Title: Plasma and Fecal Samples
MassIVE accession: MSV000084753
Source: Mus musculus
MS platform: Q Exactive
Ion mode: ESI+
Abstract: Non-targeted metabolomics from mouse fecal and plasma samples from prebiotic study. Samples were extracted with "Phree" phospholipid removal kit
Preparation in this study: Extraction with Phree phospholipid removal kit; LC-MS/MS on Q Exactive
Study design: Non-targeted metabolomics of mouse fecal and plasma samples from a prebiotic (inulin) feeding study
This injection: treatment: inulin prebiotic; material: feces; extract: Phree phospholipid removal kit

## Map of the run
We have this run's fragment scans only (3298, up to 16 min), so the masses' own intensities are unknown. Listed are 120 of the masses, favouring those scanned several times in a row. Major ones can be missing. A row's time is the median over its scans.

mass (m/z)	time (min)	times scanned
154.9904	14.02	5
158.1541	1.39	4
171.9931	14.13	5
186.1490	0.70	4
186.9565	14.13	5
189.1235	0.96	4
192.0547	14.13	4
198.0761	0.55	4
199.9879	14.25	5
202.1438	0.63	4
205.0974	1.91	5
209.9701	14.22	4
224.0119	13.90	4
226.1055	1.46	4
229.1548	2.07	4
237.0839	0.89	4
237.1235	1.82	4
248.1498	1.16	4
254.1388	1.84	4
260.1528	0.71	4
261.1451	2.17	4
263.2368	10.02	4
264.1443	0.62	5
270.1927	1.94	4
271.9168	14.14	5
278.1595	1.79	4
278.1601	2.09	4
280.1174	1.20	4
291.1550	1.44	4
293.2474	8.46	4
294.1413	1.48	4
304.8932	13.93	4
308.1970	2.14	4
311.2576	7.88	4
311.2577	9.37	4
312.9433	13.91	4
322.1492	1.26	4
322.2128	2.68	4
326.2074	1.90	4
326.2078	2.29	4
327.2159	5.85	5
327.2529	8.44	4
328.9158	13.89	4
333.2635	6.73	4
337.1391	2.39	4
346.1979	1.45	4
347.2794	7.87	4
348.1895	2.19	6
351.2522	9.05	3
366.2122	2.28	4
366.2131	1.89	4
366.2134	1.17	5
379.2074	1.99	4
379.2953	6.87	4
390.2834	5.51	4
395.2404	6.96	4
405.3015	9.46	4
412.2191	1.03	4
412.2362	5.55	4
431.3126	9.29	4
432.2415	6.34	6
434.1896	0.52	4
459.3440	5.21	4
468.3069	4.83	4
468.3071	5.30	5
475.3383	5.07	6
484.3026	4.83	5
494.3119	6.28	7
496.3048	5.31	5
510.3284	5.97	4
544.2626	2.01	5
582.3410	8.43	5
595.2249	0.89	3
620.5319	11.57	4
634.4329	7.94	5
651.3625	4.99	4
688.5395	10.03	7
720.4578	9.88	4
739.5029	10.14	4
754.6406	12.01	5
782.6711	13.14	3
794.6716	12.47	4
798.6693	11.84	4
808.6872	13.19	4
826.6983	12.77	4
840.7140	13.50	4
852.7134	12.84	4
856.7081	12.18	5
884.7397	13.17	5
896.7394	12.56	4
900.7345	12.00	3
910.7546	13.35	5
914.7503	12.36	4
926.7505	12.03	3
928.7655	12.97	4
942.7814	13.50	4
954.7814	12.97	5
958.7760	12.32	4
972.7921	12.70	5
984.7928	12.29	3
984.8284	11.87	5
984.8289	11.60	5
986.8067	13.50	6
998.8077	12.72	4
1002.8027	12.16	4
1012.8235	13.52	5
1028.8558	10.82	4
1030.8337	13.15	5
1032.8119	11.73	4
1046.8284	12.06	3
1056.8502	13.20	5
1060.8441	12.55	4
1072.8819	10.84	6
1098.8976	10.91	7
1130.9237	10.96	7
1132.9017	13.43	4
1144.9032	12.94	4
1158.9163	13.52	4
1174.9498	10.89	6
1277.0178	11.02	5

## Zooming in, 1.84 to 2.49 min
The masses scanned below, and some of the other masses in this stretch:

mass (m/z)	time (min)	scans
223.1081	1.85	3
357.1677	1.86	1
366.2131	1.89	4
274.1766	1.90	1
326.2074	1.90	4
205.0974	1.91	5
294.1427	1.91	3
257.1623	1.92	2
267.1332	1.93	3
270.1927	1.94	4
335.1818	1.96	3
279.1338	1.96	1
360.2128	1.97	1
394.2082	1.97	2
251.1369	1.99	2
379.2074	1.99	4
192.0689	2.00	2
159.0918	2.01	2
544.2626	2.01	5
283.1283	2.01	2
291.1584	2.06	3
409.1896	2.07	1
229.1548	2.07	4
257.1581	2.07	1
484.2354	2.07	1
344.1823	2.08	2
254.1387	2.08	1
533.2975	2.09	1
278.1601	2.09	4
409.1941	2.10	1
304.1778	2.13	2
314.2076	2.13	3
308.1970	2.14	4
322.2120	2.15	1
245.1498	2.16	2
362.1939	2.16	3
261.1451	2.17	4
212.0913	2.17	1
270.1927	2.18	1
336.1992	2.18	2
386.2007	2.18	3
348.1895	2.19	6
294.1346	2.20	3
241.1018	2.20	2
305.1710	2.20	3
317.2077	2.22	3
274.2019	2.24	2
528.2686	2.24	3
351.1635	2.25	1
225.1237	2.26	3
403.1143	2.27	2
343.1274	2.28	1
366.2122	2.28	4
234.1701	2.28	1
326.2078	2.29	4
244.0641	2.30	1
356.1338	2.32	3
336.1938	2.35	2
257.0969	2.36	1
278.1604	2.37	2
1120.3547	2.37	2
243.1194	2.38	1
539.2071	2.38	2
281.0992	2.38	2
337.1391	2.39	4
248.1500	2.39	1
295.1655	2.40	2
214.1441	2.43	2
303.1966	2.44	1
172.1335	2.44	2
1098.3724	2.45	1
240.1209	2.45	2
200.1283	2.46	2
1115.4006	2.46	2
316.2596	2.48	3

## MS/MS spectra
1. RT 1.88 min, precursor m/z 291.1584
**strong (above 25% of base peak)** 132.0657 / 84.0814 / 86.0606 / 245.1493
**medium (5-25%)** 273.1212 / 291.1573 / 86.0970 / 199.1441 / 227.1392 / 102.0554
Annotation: By mass alone: 102.0554 C4H8NO2+, 86.0970 C5H12N+, 86.0606 C4H8NO+, 84.0814 C5H10N+. Possible markers: 84.0814 (lysine or pipecolate immonium).

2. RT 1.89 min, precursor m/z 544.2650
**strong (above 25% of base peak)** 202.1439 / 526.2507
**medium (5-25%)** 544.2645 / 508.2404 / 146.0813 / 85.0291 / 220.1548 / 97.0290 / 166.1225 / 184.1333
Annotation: By mass alone: 146.0813 C6H12NO3+, 97.0290 C5H5O2+, 85.0291 C4H5O2+.

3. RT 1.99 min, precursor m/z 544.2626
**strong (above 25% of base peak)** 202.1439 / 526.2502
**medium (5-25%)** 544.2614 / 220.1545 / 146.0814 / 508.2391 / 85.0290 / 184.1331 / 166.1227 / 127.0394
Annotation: Ion C22H42NO14+, likely [M+H]+ of C22H41NO14; structure open.
Fragment ions: m/z 544.2614 precursor | m/z 526.2502 C22H40NO13+ | m/z 508.2391 C22H38NO12+ | m/z 220.1545 C10H22NO4+ | m/z 202.1439 C10H20NO3+ | m/z 184.1331 C10H18NO2+ | m/z 166.1227 C10H16NO+ | m/z 146.0814 C6H12NO3+ | m/z 127.0394 C6H7O3+ | m/z 85.0290 C4H5O2+

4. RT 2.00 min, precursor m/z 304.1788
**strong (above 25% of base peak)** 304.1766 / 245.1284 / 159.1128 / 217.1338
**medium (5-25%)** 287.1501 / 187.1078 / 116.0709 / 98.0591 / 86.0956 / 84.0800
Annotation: By mass alone: 159.1128 C7H15N2O2+, 116.0709 C5H10NO2+.

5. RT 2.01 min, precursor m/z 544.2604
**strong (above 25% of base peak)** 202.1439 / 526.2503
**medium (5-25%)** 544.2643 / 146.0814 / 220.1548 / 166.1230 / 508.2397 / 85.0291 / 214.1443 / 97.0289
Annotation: Ion C22H42NO14+, likely [M+H]+ of C22H41NO14; structure open. This scan alone may not settle the call.
Fragment ions: m/z 544.2643 precursor | m/z 526.2503 C22H40NO13+ | m/z 508.2397 C22H38NO12+ | m/z 220.1548 C10H22NO4+ | m/z 214.1443 C11H20NO3+ | m/z 202.1439 C10H20NO3+ | m/z 166.1230 C10H16NO+ | m/z 146.0814 C6H12NO3+ | m/z 97.0289 C5H5O2+ | m/z 85.0291 C4H5O2+

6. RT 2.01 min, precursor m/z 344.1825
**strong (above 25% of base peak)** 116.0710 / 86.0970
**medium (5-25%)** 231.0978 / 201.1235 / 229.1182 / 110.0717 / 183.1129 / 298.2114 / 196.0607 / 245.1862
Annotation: Ion C15H26N3O6+, likely [M+H]+ of C15H25N3O6; structure open.
Fragment ions: m/z 245.1862 C12H25N2O3+ | m/z 231.0978 C9H15N2O5+ | m/z 229.1182 C10H17N2O4+ | m/z 201.1235 C9H17N2O3+ | m/z 196.0607 C9H10NO4+ | m/z 183.1129 C9H15N2O2+ | m/z 116.0710 C5H10NO2+ | m/z 110.0717 C5H8N3+ | m/z 86.0970 C5H12N+
Structure candidates for C15H25N3O6 [M+H]+, most likely first: Ile-Asp-Pro, CCC(C)C(N)C(=O)NC(CC(=O)O)C(=O)N1CCCC1C(=O)O 0.18 | Leu-Asp-Pro, CC(C)CC(N)C(=O)NC(CC(=O)O)C(=O)N1CCCC1C(=O)O 0.17 | something else 0.65

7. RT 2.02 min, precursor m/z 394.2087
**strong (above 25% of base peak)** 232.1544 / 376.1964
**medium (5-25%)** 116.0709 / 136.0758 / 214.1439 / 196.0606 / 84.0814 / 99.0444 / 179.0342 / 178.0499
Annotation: Ion formula probably C17H32NO9+.
Fragment ions: m/z 376.1964 C17H30NO8+ | m/z 232.1544 C11H22NO4+ | m/z 214.1439 C11H20NO3+ | m/z 196.0606 C9H10NO4+ | m/z 179.0342 C9H7O4+ | m/z 178.0499 C9H8NO3+ | m/z 136.0758 C8H10NO+ | m/z 116.0709 C5H10NO2+ | m/z 99.0444 C5H7O2+ | m/z 84.0814 C5H10N+

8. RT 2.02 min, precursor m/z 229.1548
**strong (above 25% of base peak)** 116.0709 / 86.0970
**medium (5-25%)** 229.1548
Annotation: Tentatively H-Ile-Pro-OH, CCC(C)C(N)C(=O)N1CCCC1C(=O)O or a related isomer (C11H20N2O3, [M+H]+).
Fragment ions: m/z 229.1548 precursor | m/z 116.0709 C5H10NO2+ | m/z 86.0970 C5H12N+
Structure candidates for C11H20N2O3 [M+H]+, most likely first: H-Ile-Pro-OH, CCC(C)C(N)C(=O)N1CCCC1C(=O)O 0.43 | Leucylproline, CC(C)CC(N)C(=O)N1CCCC1C(=O)O 0.24 | something else 0.33

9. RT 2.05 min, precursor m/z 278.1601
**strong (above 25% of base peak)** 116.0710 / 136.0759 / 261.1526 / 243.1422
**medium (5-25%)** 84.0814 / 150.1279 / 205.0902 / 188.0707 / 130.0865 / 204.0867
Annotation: Ion formula probably C12H24NO6+. This scan alone may not settle the call.
Fragment ions: m/z 204.0867 C8H14NO5+ | m/z 150.1279 C10H16N+ | m/z 136.0759 C8H10NO+ | m/z 130.0865 C6H12NO2+ | m/z 116.0710 C5H10NO2+ | m/z 84.0814 C5H10N+

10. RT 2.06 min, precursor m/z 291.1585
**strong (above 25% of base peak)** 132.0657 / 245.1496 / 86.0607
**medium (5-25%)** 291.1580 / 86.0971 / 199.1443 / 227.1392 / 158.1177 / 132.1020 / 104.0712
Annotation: By mass alone: 158.1177 C8H16NO2+, 132.1020 C6H14NO2+, 104.0712 C4H10NO2+, 86.0971 C5H12N+, 86.0607 C4H8NO+.

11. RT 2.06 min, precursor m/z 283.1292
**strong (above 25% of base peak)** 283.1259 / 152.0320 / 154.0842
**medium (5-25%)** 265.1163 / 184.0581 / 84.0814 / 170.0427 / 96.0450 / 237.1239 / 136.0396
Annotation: Precursor loses CH2O2 to 237.1239. By mass alone: 96.0450 C5H6NO+, 84.0814 C5H10N+. Possible markers: 84.0814 (lysine or pipecolate immonium).

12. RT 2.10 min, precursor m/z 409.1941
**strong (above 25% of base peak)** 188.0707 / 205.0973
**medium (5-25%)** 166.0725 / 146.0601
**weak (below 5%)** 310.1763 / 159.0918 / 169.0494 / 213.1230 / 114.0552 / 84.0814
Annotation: By mass alone: 166.0725 C6H8N5O+. Candidate ion formulas, none certain: C19H26N6NaO3+, score 0.18.

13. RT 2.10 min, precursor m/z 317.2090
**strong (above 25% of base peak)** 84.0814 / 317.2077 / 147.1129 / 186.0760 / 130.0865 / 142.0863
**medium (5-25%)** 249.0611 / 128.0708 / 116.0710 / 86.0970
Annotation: Ion C15H29N2O5+, likely [M+H]+ of C15H28N2O5; structure open. Likely class: Carboxylic acids and derivatives.
Fragment ions: m/z 317.2077 precursor | m/z 186.0760 C8H12NO4+ | m/z 147.1129 C6H15N2O2+ | m/z 142.0863 C7H12NO2+ | m/z 130.0865 C6H12NO2+ | m/z 128.0708 C6H10NO2+ | m/z 116.0710 C5H10NO2+ | m/z 86.0970 C5H12N+ | m/z 84.0814 C5H10N+
Structure candidates for C15H28N2O5 [M+H]+, most likely first: 9-[[(5S)-5-amino-5-carboxypentyl]amino]-9-oxononanoic acid, NC(CCCCNC(=O)CCCCCCCC(=O)O)C(=O)O 0.13 | 9-[[(1S)-5-amino-1-carboxypentyl]amino]-9-oxononanoic acid, NCCCCC(NC(=O)CCCCCCCC(=O)O)C(=O)O (in silico) 0.04 | something else 0.83

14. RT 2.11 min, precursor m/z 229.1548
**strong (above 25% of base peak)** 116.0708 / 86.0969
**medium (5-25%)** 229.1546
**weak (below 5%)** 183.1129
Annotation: Tentatively H-Ile-Pro-OH, CCC(C)C(N)C(=O)N1CCCC1C(=O)O or a related isomer (C11H20N2O3, [M+H]+).
Fragment ions: m/z 229.1546 precursor | m/z 116.0708 C5H10NO2+ | m/z 86.0969 C5H12N+
Structure candidates for C11H20N2O3 [M+H]+, most likely first: H-Ile-Pro-OH, CCC(C)C(N)C(=O)N1CCCC1C(=O)O 0.18 | Leucylproline, CC(C)CC(N)C(=O)N1CCCC1C(=O)O 0.14 | something else 0.68

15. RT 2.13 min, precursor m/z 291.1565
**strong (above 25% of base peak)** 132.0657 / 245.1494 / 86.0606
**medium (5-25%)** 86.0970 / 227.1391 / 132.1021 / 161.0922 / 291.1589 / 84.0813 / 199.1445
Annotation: Ion C12H23N2O6+, likely [M+H]+ of C12H22N2O6; structure open.
Fragment ions: m/z 291.1589 precursor | m/z 245.1494 C11H21N2O4+ | m/z 227.1391 C11H19N2O3+ | m/z 199.1445 C10H19N2O2+ | m/z 161.0922 C6H13N2O3+ | m/z 132.1021 C6H14NO2+ | m/z 132.0657 C5H10NO3+ | m/z 86.0970 C5H12N+ | m/z 86.0606 C4H8NO+ | m/z 84.0813 C5H10N+

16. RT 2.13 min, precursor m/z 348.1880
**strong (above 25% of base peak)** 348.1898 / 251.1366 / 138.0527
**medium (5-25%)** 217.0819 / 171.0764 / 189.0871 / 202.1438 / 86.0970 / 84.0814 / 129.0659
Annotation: Ion formula probably C16H27N3NaO4+.
Fragment ions: m/z 348.1898 precursor | m/z 251.1366 C11H20N2NaO3+ | m/z 217.0819 C9H12N3NaO2+• | m/z 202.1438 C10H20NO3+ | m/z 189.0871 C7H13N2O4+ | m/z 171.0764 C7H11N2O3+ | m/z 138.0527 C5H9NNaO2+ | m/z 129.0659 C5H9N2O2+ | m/z 86.0970 C5H12N+ | m/z 84.0814 C5H10N+

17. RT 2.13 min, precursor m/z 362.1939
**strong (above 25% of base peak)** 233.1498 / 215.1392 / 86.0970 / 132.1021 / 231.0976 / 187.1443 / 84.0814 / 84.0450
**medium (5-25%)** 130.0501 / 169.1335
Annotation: By mass alone: 132.1021 C6H14NO2+, 130.0501 C5H8NO3+, 86.0970 C5H12N+, 84.0814 C5H10N+, 84.0450 C4H6NO+. Possible markers: 86.0970 (leucine or isoleucine immonium), 84.0814 (lysine or pipecolate immonium), 84.0450 (glutamate or glutamine fragment). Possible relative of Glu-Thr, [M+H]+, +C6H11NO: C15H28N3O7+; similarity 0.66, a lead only.

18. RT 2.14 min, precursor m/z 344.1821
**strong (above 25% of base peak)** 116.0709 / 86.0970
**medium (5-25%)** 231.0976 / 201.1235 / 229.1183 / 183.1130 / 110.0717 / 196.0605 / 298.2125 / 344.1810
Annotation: Ion C15H26N3O6+, likely [M+H]+ of C15H25N3O6; structure open. Likely class: Polypeptides.
Fragment ions: m/z 344.1810 precursor | m/z 231.0976 C9H15N2O5+ | m/z 229.1183 C10H17N2O4+ | m/z 201.1235 C9H17N2O3+ | m/z 196.0605 C9H10NO4+ | m/z 183.1130 C9H15N2O2+ | m/z 116.0709 C5H10NO2+ | m/z 110.0717 C5H8N3+ | m/z 86.0970 C5H12N+
Structure candidates for C15H25N3O6 [M+H]+, most likely first: Ile-Asp-Pro, CCC(C)C(N)C(=O)NC(CC(=O)O)C(=O)N1CCCC1C(=O)O 0.18 | Leu-Asp-Pro, CC(C)CC(N)C(=O)NC(CC(=O)O)C(=O)N1CCCC1C(=O)O 0.17 | something else 0.65

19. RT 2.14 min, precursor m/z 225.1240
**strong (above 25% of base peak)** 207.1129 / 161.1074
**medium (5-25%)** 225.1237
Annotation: Ion C11H17N2O3+, likely [M+H]+ of C11H16N2O3; structure open. This scan alone may not settle the call.
Fragment ions: m/z 225.1237 precursor | m/z 207.1129 C11H15N2O2+ | m/z 161.1074 C10H13N2+

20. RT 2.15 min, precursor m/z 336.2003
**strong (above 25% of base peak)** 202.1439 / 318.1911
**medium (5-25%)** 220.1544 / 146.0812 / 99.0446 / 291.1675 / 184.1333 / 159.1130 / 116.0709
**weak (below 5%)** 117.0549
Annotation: Precursor loses H2O to 318.1911. Candidate ion formulas, none certain: C15H30NO7+, score 0.85. The first would be C15H29NO7 as [M+H]+. Under C15H30NO7+: fragments: 318.1911 C15H28NO6+, 220.1544 C10H22NO4+, 202.1439 C10H20NO3+, 184.1333 C10H18NO2+, 146.0812 C6H12NO3+, 117.0549 C5H9O3+, 116.0709 C5H10NO2+, 99.0446 C5H7O2+.

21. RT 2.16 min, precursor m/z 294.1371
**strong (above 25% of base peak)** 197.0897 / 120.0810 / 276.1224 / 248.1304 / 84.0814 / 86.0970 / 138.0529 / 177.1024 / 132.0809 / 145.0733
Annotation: By mass alone: 132.0809 C9H10N+, 120.0810 C8H10N+, 86.0970 C5H12N+, 84.0814 C5H10N+. Possible markers: 120.0810 (phenylalanine immonium), 86.0970 (leucine or isoleucine immonium), 84.0814 (lysine or pipecolate immonium).

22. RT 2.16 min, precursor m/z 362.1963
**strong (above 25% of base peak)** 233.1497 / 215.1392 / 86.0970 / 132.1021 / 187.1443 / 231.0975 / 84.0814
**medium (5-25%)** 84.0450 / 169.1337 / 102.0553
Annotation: By mass alone: 169.1337 C9H17N2O+, 132.1021 C6H14NO2+, 102.0553 C4H8NO2+, 86.0970 C5H12N+, 84.0814 C5H10N+, 84.0450 C4H6NO+. Possible markers: 86.0970 (leucine or isoleucine immonium), 84.0814 (lysine or pipecolate immonium), 84.0450 (glutamate or glutamine fragment).

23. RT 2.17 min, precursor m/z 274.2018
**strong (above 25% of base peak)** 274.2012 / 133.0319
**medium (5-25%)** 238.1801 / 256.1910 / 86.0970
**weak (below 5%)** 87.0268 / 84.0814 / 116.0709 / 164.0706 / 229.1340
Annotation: Ion formula probably C14H28NO4+.
Fragment ions: m/z 274.2012 precursor | m/z 256.1910 C14H26NO3+ | m/z 238.1801 C14H24NO2+ | m/z 116.0709 C5H10NO2+ | m/z 86.0970 C5H12N+ | m/z 84.0814 C5H10N+

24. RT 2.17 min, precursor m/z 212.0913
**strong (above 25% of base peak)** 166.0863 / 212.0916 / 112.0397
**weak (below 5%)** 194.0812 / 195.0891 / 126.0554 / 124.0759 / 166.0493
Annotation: Ion C10H14NO4+, likely [M+H]+ of C10H13NO4; structure open.
Fragment ions: m/z 212.0916 precursor | m/z 194.0812 C10H12NO3+ | m/z 166.0863 C9H12NO2+ | m/z 112.0397 C5H6NO2+

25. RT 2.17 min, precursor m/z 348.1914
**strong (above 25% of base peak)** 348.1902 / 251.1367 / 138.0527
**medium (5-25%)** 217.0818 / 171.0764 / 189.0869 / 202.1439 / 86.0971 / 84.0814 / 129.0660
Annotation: By mass alone: 171.0764 C7H11N2O3+, 129.0660 C5H9N2O2+, 86.0971 C5H12N+, 84.0814 C5H10N+. Possible markers: 86.0971 (leucine or isoleucine immonium), 84.0814 (lysine or pipecolate immonium).

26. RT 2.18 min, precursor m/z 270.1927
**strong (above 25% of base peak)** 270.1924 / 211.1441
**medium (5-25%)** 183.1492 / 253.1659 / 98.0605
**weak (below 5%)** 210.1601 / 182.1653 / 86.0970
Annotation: Tentatively cyclo(L-Leu-Arg), CC(C)CC1NC(=O)C(CCCNC(=N)N)NC1=O or a related isomer (C12H23N5O2, [M+H]+).
Fragment ions: m/z 270.1924 precursor | m/z 253.1659 C12H21N4O2+ | m/z 211.1441 C11H19N2O2+ | m/z 210.1601 C11H20N3O+ | m/z 183.1492 C10H19N2O+ | m/z 98.0605 C5H8NO+
Structure candidates for C12H23N5O2 [M+H]+, most likely first: cyclo(L-Leu-Arg), CC(C)CC1NC(=O)C(CCCNC(=N)N)NC1=O 0.36 | CCC(C)C1NC(=O)C(CCCNC(=N)N)NC1=O (in silico) 0.08 | something else 0.56

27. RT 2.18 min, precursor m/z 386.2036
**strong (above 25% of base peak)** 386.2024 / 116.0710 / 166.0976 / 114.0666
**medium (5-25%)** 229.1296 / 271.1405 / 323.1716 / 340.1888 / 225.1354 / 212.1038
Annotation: Ion C16H28N5O6+, likely [M+H]+ of C16H27N5O6; structure open.
Fragment ions: m/z 386.2024 precursor | m/z 323.1716 C15H23N4O4+ | m/z 271.1405 C11H19N4O4+ | m/z 229.1296 C9H17N4O3+ | m/z 225.1354 C10H17N4O2+ | m/z 212.1038 C9H14N3O3+ | m/z 166.0976 C8H12N3O+ | m/z 116.0710 C5H10NO2+ | m/z 114.0666 C4H8N3O+

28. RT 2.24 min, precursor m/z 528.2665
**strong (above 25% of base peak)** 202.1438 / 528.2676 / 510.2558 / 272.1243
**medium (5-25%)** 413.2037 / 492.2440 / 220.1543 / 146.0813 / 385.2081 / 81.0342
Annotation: Precursor loses H2O to 510.2558. By mass alone: 146.0813 C6H12NO3+, 81.0342 C5H5O+.

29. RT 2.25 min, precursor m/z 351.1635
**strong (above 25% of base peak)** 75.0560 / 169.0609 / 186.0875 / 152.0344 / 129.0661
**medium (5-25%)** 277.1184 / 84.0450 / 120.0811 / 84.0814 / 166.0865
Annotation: By mass alone: 169.0609 C7H9N2O3+, 129.0661 C5H9N2O2+, 120.0811 C8H10N+, 84.0814 C5H10N+, 84.0450 C4H6NO+, 75.0560 C2H7N2O+. Possible markers: 120.0811 (phenylalanine immonium), 84.0814 (lysine or pipecolate immonium), 84.0450 (glutamate or glutamine fragment).

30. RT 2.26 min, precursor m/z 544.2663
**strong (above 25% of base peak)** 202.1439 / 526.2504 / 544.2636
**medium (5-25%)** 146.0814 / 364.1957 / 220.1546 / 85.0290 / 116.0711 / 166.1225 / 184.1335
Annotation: By mass alone: 146.0814 C6H12NO3+, 116.0711 C5H10NO2+, 85.0290 C4H5O2+.

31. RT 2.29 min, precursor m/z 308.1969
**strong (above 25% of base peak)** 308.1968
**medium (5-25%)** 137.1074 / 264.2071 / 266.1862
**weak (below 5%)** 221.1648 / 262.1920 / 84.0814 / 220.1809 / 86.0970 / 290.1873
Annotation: Ion C16H26N3O3+, likely [M+H]+ of C16H25N3O3; structure open. Likely class: Carboxylic acids and derivatives. This scan alone may not settle the call.
Fragment ions: m/z 308.1968 precursor | m/z 290.1873 C16H24N3O2+ | m/z 266.1862 C14H24N3O2+ | m/z 264.2071 C15H26N3O+ | m/z 262.1920 C15H24N3O+ | m/z 221.1648 C13H21N2O+ | m/z 220.1809 C13H22N3+ | m/z 137.1074 C8H13N2+ | m/z 86.0970 C5H12N+ | m/z 84.0814 C5H10N+
Structure candidates for C16H25N3O3 [M+H]+, most likely first: CC(=O)NC(CCCCNCCCc1cccnc1)C(=O)O (in silico) 0.13 | CC(=O)NC(CCCCN=c1cc(C)n(C)c(C)c1)C(=O)O (in silico) 0.03 | something else 0.84

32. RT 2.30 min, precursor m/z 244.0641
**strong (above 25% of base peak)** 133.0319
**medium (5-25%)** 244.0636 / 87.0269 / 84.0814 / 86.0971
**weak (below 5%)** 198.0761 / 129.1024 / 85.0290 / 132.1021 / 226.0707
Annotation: Ion formula probably C10H14NO4S+.
Fragment ions: m/z 244.0636 precursor | m/z 198.0761 C9H12NO4+ | m/z 133.0319 C5H9O2S+ | m/z 87.0269 C4H7S+ | m/z 84.0814 C5H10N+

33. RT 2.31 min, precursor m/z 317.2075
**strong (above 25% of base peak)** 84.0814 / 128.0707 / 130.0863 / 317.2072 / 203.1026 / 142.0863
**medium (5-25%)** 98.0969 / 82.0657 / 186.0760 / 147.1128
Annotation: Ion C15H29N2O5+, likely [M+H]+ of C15H28N2O5; structure open.
Fragment ions: m/z 317.2072 precursor | m/z 203.1026 C8H15N2O4+ | m/z 186.0760 C8H12NO4+ | m/z 147.1128 C6H15N2O2+ | m/z 142.0863 C7H12NO2+ | m/z 130.0863 C6H12NO2+ | m/z 128.0707 C6H10NO2+ | m/z 98.0969 C6H12N+ | m/z 84.0814 C5H10N+ | m/z 82.0657 C5H8N+

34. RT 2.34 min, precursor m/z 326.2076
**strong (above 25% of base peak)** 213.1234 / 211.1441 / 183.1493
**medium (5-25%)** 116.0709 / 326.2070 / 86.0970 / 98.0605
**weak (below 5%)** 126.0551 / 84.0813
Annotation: Ion C16H28N3O4+, likely [M+H]+ of C16H27N3O4; structure open.
Fragment ions: m/z 326.2070 precursor | m/z 213.1234 C10H17N2O3+ | m/z 211.1441 C11H19N2O2+ | m/z 183.1493 C10H19N2O+ | m/z 126.0551 C6H8NO2+ | m/z 116.0709 C5H10NO2+ | m/z 98.0605 C5H8NO+ | m/z 86.0970 C5H12N+
Structure candidates for C16H27N3O4 [M+H]+, most likely first: Ile-Pro-Pro, CCC(C)C(N)C(=O)N1CCCC1C(=O)N1CCCC1C(=O)O 0.47 | Leu-Pro-Pro, CC(C)CC(N)C(=O)N1CCCC1C(=O)N1CCCC1C(=O)O 0.32 | something else 0.21

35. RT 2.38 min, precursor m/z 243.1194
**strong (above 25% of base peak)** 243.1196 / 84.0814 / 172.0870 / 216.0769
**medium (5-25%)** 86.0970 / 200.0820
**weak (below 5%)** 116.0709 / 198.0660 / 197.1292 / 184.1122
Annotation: Unassigned.

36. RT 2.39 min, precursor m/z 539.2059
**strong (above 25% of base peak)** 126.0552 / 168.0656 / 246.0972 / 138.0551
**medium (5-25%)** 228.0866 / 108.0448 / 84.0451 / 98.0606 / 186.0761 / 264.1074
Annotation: Level 3: C21H34N2O14 | [M+H]+ | (DAG)(NAM)-None or isomer | CC(=O)NC1C(OC2C(CO)OC(O)C(NC(C)=O)C2OC(C)C(=O)O)OC(COC(C)=O)C(O)C1O.
Fragment ions: m/z 246.0972 C10H16NO6+ | m/z 228.0866 C10H14NO5+ | m/z 168.0656 C8H10NO3+ | m/z 138.0551 C7H8NO2+ | m/z 126.0552 C6H8NO2+ | m/z 108.0448 C6H6NO+ | m/z 84.0451 C4H6NO+

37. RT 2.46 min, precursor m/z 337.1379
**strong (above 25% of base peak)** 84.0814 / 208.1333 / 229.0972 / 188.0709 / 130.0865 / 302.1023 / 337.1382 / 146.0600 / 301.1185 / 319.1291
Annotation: Ion C16H21N2O6+, likely [M+H]+ of C16H20N2O6; structure open.
Fragment ions: m/z 337.1382 precursor | m/z 319.1291 C16H19N2O5+ | m/z 302.1023 C16H16NO5+ | m/z 301.1185 C16H17N2O4+ | m/z 229.0972 C13H13N2O2+ | m/z 208.1333 C12H18NO2+ | m/z 188.0709 C11H10NO2+ | m/z 146.0600 C9H8NO+ | m/z 130.0865 C6H12NO2+ | m/z 84.0814 C5H10N+
Structure candidates for C16H20N2O6 [M+H]+, most likely first: NC(Cc1cn(C2OCC(O)C(O)C2O)c2ccccc12)C(=O)O 0.08 | NC(Cc1c(C2OCC(O)C(O)C2O)[nH]c2ccccc12)C(=O)O 0.08 | NC(Cc1cn(C2OC(CO)C(O)C2O)c2ccccc12)C(=O)O (in silico) 0.05 | O=C(O)C1Cc2c([nH]c3ccccc23)C(C(O)C(O)C(O)CO)N1 0.05 | something else 0.74

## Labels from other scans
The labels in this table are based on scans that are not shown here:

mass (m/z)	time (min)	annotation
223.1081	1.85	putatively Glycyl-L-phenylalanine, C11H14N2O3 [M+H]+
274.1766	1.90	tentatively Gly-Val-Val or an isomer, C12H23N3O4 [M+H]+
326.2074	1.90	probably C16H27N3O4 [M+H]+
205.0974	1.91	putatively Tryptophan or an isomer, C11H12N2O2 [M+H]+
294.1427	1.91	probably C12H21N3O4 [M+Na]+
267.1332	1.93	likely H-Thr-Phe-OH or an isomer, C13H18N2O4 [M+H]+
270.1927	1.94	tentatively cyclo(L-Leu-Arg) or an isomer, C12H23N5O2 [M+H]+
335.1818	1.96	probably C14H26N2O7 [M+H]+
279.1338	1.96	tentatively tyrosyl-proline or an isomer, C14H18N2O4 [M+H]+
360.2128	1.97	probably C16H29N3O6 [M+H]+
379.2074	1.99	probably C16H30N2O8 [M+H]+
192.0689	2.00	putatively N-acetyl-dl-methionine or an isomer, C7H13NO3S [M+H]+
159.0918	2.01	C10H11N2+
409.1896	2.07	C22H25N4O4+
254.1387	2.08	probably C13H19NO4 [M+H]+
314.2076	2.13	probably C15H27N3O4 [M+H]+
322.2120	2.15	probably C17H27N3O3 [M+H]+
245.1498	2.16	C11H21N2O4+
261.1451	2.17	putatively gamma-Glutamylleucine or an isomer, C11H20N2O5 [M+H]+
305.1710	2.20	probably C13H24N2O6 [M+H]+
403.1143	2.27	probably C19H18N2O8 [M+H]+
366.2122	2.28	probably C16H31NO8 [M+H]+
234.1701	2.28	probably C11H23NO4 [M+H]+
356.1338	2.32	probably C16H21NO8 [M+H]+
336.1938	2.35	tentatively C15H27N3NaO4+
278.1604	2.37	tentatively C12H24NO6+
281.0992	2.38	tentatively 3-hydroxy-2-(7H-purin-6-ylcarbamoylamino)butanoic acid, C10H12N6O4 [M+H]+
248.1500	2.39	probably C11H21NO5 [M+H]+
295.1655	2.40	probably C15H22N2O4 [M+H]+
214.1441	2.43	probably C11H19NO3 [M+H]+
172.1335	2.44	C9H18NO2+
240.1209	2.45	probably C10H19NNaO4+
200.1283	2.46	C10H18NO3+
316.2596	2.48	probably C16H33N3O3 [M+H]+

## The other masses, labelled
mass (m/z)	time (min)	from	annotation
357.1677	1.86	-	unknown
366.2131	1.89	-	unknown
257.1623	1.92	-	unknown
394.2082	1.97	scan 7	tentatively C17H32NO9+
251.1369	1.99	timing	probably [M+Na]+ of the molecule that gives 229.1548 (tentatively H-Ile-Pro-OH or an isomer)
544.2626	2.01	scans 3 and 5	probably C22H41NO14 [M+H]+
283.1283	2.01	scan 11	unknown
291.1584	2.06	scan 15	probably C12H22N2O6 [M+H]+
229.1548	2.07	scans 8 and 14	tentatively H-Ile-Pro-OH or an isomer, C11H20N2O3 [M+H]+
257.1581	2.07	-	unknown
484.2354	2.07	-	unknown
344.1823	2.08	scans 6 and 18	probably C15H25N3O6 [M+H]+
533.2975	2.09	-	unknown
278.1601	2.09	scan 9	tentatively C12H24NO6+
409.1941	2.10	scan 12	unknown
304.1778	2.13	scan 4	unknown
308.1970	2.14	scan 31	probably C16H25N3O3 [M+H]+
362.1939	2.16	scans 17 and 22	unknown
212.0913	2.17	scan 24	probably C10H13NO4 [M+H]+
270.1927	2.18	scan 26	tentatively cyclo(L-Leu-Arg) or an isomer, C12H23N5O2 [M+H]+
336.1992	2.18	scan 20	unknown
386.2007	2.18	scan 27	probably C16H27N5O6 [M+H]+
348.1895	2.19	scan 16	tentatively C16H27N3NaO4+
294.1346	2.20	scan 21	unknown
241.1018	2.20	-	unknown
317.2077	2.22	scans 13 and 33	probably C15H28N2O5 [M+H]+
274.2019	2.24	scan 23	tentatively C14H28NO4+
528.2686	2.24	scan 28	unknown
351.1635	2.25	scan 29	unknown
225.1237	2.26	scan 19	probably C11H16N2O3 [M+H]+
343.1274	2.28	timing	probably [M+K]+ of the molecule that gives 305.1710 (C13H24N2O6)
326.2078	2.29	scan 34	probably C16H27N3O4 [M+H]+
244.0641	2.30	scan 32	tentatively C10H14NO4S+
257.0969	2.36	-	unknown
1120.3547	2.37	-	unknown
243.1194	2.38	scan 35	unknown
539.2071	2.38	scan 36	tentatively (DAG)(NAM)-None or an isomer, C21H34N2O14 [M+H]+
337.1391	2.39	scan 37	probably C16H20N2O6 [M+H]+
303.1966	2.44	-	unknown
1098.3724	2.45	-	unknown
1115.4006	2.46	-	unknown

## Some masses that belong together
- At 2.07 min, 2 masses probably come from one molecule, tentatively H-Ile-Pro-OH or an isomer (C11H20N2O3): 229.1548 [M+H]+ and 251.1369 [M+Na]+.
- At 2.20 min, 2 masses probably come from one molecule, C13H24N2O6: 305.1710 [M+H]+ and 343.1274 [M+K]+.